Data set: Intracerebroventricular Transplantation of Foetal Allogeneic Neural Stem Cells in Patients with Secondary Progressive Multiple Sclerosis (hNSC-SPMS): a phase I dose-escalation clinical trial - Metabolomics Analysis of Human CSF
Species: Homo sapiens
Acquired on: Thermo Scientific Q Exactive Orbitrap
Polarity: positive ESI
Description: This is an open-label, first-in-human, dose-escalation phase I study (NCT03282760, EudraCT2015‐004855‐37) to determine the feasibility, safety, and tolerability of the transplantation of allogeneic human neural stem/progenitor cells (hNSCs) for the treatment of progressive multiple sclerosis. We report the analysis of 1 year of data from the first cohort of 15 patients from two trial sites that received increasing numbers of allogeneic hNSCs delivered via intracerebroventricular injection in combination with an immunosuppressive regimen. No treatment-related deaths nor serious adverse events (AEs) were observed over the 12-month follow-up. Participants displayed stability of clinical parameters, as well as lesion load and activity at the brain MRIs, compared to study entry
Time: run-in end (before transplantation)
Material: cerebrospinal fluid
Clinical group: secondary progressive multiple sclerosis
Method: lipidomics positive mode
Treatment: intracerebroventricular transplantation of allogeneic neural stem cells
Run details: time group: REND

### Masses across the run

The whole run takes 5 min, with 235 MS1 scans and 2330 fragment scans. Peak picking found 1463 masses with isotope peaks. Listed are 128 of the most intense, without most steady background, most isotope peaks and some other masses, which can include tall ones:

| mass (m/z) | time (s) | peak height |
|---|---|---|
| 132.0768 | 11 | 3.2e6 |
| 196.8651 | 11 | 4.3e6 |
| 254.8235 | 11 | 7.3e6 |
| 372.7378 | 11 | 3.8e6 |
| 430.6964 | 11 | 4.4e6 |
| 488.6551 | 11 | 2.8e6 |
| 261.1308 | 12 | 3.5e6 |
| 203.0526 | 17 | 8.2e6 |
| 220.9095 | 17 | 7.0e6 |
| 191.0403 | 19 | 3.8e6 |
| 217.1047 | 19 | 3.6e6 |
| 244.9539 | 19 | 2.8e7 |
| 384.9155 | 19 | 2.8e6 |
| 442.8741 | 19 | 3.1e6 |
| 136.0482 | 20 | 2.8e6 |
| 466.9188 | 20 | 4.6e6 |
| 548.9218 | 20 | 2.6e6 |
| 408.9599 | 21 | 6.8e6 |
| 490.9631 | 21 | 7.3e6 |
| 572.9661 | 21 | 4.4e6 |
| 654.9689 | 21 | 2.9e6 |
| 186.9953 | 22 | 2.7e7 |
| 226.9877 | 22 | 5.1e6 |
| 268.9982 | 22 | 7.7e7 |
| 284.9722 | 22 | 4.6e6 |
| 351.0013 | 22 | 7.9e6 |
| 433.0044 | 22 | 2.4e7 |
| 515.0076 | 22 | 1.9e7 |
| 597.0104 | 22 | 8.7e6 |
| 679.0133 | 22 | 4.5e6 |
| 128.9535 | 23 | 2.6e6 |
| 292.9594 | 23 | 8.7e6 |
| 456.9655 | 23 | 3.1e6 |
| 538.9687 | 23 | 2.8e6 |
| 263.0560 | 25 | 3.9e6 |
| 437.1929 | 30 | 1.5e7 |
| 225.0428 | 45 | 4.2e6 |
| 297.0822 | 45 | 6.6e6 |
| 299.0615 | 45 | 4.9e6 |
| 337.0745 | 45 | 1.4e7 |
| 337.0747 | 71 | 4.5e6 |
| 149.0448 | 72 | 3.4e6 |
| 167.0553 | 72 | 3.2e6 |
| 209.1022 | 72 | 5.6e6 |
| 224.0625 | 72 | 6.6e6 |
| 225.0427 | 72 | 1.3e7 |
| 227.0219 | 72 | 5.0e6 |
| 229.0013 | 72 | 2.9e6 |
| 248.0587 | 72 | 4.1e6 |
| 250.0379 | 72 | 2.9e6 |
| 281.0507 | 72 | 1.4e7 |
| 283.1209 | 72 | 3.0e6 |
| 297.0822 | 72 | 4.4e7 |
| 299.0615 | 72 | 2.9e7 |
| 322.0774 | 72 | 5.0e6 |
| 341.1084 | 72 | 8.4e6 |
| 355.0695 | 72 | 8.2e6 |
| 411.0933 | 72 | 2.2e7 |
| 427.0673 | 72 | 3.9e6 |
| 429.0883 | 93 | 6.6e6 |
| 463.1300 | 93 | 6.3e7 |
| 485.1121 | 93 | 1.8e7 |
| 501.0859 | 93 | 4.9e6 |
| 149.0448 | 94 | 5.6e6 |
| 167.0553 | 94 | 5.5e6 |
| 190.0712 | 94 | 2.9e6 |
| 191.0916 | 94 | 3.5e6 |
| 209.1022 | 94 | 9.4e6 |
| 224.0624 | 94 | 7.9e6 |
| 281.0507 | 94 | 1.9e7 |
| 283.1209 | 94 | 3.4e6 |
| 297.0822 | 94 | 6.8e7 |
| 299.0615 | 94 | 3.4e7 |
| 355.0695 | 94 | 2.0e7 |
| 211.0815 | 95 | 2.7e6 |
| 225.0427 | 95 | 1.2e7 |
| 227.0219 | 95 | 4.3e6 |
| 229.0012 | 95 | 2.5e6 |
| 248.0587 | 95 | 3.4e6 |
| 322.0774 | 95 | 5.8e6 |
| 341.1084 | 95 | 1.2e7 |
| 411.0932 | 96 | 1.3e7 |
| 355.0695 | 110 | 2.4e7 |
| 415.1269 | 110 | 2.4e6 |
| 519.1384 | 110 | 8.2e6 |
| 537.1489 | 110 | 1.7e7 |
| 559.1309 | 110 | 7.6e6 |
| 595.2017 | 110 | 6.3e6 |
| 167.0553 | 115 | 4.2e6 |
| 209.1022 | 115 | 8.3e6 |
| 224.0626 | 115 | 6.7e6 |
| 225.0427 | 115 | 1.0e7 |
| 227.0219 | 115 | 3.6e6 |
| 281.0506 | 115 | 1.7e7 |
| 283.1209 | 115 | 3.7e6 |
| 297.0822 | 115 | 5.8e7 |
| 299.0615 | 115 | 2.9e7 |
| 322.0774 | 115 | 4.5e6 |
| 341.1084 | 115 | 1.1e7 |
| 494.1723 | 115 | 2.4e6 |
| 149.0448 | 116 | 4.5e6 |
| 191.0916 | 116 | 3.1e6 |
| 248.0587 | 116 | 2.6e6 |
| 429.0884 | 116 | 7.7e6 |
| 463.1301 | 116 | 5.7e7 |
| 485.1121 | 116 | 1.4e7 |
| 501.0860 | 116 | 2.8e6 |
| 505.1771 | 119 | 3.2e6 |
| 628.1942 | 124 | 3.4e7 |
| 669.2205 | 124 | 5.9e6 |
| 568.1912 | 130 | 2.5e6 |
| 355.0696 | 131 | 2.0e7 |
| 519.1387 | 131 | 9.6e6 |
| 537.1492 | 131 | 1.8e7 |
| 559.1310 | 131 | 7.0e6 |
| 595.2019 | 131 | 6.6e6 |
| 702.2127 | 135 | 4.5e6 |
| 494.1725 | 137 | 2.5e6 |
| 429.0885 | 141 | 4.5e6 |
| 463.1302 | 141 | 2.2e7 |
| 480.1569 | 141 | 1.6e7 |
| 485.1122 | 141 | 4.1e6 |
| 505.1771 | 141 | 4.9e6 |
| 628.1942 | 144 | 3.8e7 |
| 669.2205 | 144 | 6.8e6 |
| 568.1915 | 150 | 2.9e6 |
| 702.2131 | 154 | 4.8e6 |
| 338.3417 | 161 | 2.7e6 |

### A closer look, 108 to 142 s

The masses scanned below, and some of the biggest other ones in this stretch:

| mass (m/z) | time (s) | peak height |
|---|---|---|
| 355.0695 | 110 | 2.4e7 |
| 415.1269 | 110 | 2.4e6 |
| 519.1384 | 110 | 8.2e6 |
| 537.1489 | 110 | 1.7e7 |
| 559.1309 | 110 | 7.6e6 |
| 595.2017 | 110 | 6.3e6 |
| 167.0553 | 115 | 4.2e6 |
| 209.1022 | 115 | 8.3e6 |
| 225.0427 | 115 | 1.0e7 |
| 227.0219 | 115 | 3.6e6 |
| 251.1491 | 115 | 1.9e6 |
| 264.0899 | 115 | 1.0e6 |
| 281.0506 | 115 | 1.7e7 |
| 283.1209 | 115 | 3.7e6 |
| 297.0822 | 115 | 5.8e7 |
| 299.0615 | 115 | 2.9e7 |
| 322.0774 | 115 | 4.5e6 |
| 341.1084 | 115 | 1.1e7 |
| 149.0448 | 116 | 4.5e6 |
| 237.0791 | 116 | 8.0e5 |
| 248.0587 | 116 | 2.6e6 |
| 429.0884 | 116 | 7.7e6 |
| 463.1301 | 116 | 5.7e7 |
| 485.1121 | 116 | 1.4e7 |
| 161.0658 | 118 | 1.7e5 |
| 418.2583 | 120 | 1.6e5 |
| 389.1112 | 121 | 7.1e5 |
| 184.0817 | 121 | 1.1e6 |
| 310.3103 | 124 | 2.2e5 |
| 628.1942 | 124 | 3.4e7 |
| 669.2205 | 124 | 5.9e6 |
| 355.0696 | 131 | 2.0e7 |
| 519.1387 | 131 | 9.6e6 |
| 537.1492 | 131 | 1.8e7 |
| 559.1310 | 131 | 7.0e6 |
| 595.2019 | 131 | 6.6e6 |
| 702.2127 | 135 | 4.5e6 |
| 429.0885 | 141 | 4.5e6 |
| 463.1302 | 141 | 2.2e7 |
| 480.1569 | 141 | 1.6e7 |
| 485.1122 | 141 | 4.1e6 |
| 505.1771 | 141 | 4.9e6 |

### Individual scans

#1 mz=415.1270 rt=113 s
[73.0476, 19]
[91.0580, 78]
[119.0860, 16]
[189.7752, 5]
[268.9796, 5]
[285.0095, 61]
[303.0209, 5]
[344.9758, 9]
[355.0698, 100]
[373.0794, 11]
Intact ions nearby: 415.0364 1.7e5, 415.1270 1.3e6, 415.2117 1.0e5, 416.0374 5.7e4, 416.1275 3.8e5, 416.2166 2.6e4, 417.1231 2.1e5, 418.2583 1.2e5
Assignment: Likely siloxane background ion. (p = 0.95)

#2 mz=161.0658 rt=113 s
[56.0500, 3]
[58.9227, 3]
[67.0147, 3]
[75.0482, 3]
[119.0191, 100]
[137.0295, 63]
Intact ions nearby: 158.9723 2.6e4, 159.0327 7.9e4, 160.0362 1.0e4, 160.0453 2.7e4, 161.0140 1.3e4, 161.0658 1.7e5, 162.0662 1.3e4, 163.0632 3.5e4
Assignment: Probably not a sample metabolite as such: magnesium adduct ion, MgC5H13O4+. This scan alone may not settle the call. (p = 0.79)

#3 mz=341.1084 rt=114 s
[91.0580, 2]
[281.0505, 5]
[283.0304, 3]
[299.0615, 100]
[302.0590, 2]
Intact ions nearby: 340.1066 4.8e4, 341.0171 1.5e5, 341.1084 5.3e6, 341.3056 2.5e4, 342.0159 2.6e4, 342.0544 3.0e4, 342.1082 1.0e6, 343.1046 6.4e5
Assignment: Likely siloxane background ion. (p = 0.95)

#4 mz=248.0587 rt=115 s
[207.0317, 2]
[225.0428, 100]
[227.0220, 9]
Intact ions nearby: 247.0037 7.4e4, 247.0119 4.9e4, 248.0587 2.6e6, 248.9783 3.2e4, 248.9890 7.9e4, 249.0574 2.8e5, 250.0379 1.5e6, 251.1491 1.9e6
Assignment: Likely siloxane background ion. (p = 0.95)

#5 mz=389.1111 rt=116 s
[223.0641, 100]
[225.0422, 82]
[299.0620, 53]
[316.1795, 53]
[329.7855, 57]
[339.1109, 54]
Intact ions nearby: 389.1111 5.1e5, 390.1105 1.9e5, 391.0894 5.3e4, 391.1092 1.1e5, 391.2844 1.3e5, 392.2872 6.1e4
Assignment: Likely siloxane background ion. (p = 0.85)

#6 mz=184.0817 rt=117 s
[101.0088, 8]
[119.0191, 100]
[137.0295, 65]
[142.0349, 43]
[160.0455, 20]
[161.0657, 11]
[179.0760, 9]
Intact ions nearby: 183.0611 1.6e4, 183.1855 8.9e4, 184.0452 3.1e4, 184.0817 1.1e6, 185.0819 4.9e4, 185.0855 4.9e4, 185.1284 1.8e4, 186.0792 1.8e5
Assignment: Probably not a sample metabolite as such: magnesium adduct ion, MgC7H14NO3+. (p = 0.67)

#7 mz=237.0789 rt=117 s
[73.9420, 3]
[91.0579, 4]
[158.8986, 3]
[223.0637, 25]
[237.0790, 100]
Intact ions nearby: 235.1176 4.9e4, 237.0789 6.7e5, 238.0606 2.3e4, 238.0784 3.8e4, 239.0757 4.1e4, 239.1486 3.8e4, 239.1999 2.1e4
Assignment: Likely siloxane background ion. This scan alone may not settle the call. (p = 0.93)

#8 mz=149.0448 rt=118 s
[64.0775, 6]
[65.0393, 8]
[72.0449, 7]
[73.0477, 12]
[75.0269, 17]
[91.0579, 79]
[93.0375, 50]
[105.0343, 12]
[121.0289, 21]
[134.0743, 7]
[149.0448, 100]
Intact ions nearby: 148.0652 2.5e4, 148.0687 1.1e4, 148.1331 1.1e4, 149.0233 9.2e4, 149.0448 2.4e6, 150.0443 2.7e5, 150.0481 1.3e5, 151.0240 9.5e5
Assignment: The ion is C5H9O5+. This ion alone may not settle the call.

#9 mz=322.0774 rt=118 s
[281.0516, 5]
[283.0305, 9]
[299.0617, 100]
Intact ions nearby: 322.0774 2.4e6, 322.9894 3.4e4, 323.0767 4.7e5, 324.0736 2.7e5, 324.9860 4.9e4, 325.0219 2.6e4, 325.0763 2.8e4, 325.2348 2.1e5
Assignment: Likely siloxane background ion. (p = 0.95)

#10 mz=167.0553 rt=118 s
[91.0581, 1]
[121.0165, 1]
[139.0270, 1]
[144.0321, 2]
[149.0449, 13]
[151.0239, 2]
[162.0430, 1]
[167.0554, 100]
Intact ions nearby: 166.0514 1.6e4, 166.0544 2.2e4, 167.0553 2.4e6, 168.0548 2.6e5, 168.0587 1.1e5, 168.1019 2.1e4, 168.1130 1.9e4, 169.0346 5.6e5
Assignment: Tentatively Xylonic acid, O=C(O)C(O)C(O)C(O)CO (C5H10O6, [M+H]+). (p = 0.70).
Peaks:
149.0449 C5H9O5+
151.0239 C4H7O6+
167.0554 C5H11O6+ (precursor)
Candidates for C5H10O6 [M+H]+, with the chance of each:
Xylonic acid, O=C(O)C(O)C(O)C(O)CO: 0.70
none of these: 0.30

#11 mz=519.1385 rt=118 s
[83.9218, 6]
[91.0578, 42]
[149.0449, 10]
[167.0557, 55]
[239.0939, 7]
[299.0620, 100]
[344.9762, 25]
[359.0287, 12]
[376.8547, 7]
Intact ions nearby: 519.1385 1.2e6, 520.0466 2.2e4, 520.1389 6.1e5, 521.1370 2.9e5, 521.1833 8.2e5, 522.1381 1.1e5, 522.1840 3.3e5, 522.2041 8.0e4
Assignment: Likely siloxane background ion. (p = 0.95)

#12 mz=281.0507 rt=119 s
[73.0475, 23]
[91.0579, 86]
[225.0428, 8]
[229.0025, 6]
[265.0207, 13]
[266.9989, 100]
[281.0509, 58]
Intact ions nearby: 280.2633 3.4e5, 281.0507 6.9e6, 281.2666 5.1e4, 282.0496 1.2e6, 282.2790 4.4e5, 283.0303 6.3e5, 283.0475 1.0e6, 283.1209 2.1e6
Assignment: Likely siloxane background ion. (p = 0.95)

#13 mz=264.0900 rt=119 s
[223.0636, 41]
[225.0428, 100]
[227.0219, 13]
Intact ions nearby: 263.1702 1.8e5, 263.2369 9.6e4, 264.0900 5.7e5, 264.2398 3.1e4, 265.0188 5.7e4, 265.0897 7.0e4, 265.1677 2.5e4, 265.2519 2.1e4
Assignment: Likely siloxane background ion. (p = 0.95)

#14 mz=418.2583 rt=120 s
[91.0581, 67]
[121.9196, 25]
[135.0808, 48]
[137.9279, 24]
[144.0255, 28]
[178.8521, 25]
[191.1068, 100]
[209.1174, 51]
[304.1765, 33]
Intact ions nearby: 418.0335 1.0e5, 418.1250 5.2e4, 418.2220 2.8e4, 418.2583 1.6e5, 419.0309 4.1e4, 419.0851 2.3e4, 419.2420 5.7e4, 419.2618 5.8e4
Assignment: C24H36NO5+; most likely C24H32O5 as [M+NH4]+. No structure assigned. Much of the strong signal is not assigned to this ion. The spectrum may be mixed.

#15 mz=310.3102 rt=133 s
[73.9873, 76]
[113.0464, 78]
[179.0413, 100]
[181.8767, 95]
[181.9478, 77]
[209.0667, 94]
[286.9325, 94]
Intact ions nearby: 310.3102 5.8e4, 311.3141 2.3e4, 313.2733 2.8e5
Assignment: The ion is C20H40NO+. This scan alone may not settle the call. Much of the strong signal is not assigned to this ion.

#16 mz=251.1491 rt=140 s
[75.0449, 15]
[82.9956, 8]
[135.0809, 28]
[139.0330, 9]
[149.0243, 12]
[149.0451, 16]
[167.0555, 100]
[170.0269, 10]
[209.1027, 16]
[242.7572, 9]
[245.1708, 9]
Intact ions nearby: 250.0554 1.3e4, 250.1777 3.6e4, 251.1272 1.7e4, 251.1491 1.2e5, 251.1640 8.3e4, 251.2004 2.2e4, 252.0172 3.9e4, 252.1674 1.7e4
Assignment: No confident match or formula. The spectrum may be mixed.

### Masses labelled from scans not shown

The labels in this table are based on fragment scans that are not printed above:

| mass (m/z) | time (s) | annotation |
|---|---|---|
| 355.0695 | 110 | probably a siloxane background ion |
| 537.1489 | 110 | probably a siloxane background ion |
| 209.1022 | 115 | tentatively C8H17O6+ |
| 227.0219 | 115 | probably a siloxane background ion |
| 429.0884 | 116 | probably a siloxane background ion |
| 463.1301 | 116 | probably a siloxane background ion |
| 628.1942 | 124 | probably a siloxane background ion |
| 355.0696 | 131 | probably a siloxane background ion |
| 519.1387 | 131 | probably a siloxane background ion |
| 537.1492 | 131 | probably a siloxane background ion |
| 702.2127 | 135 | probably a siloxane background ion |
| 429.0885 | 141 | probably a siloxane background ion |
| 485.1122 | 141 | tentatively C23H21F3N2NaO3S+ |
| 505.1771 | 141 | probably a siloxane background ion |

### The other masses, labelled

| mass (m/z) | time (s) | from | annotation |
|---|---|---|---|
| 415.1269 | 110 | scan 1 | probably a siloxane background ion |
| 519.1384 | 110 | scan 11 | probably a siloxane background ion |
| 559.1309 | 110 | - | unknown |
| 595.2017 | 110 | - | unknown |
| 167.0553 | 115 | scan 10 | tentatively Xylonic acid, C5H10O6 [M+H]+ |
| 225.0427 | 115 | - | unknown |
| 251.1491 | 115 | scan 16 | unknown |
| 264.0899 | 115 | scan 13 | probably a siloxane background ion |
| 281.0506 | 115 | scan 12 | probably a siloxane background ion |
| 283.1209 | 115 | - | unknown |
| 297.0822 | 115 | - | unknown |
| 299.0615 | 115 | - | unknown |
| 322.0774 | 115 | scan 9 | probably a siloxane background ion |
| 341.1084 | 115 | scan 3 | probably a siloxane background ion |
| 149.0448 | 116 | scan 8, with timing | C5H9O5+, probably an in-source fragment of the molecule that gives 167.0553 (tentatively Xylonic acid) |
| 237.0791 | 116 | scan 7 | probably a siloxane background ion |
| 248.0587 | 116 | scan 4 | probably a siloxane background ion |
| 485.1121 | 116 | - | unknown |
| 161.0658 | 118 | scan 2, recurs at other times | probably a magnesium adduct ion (perhaps background, or a peak's tail) |
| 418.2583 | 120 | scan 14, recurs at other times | probably C24H32O5 [M+NH4]+ (the spectrum may be mixed) (perhaps background, or a peak's tail) |
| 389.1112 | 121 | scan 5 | probably a siloxane background ion |
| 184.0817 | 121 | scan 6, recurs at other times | probably a magnesium adduct ion (perhaps background, or a peak's tail) |
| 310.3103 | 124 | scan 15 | probably C20H40NO+ (the spectrum may be mixed) |
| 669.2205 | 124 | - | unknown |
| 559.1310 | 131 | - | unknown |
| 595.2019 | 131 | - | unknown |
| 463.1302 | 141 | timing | probably [M+H]+ of the molecule that gives 485.1122 (tentatively C23H21F3N2O3S) |
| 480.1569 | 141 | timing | probably [M+NH4]+ of the molecule that gives 485.1122 (tentatively C23H21F3N2O3S) |

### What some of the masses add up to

- At 115 s, 2 masses probably come from one molecule, tentatively Xylonic acid (C5H10O6): 167.0553 [M+H]+ and 149.0448 fragment.
- At 141 s, 3 masses probably come from one molecule, C23H21F3N2O3S: 485.1122 [M+Na]+, 463.1302 [M+H]+ and 480.1569 [M+NH4]+.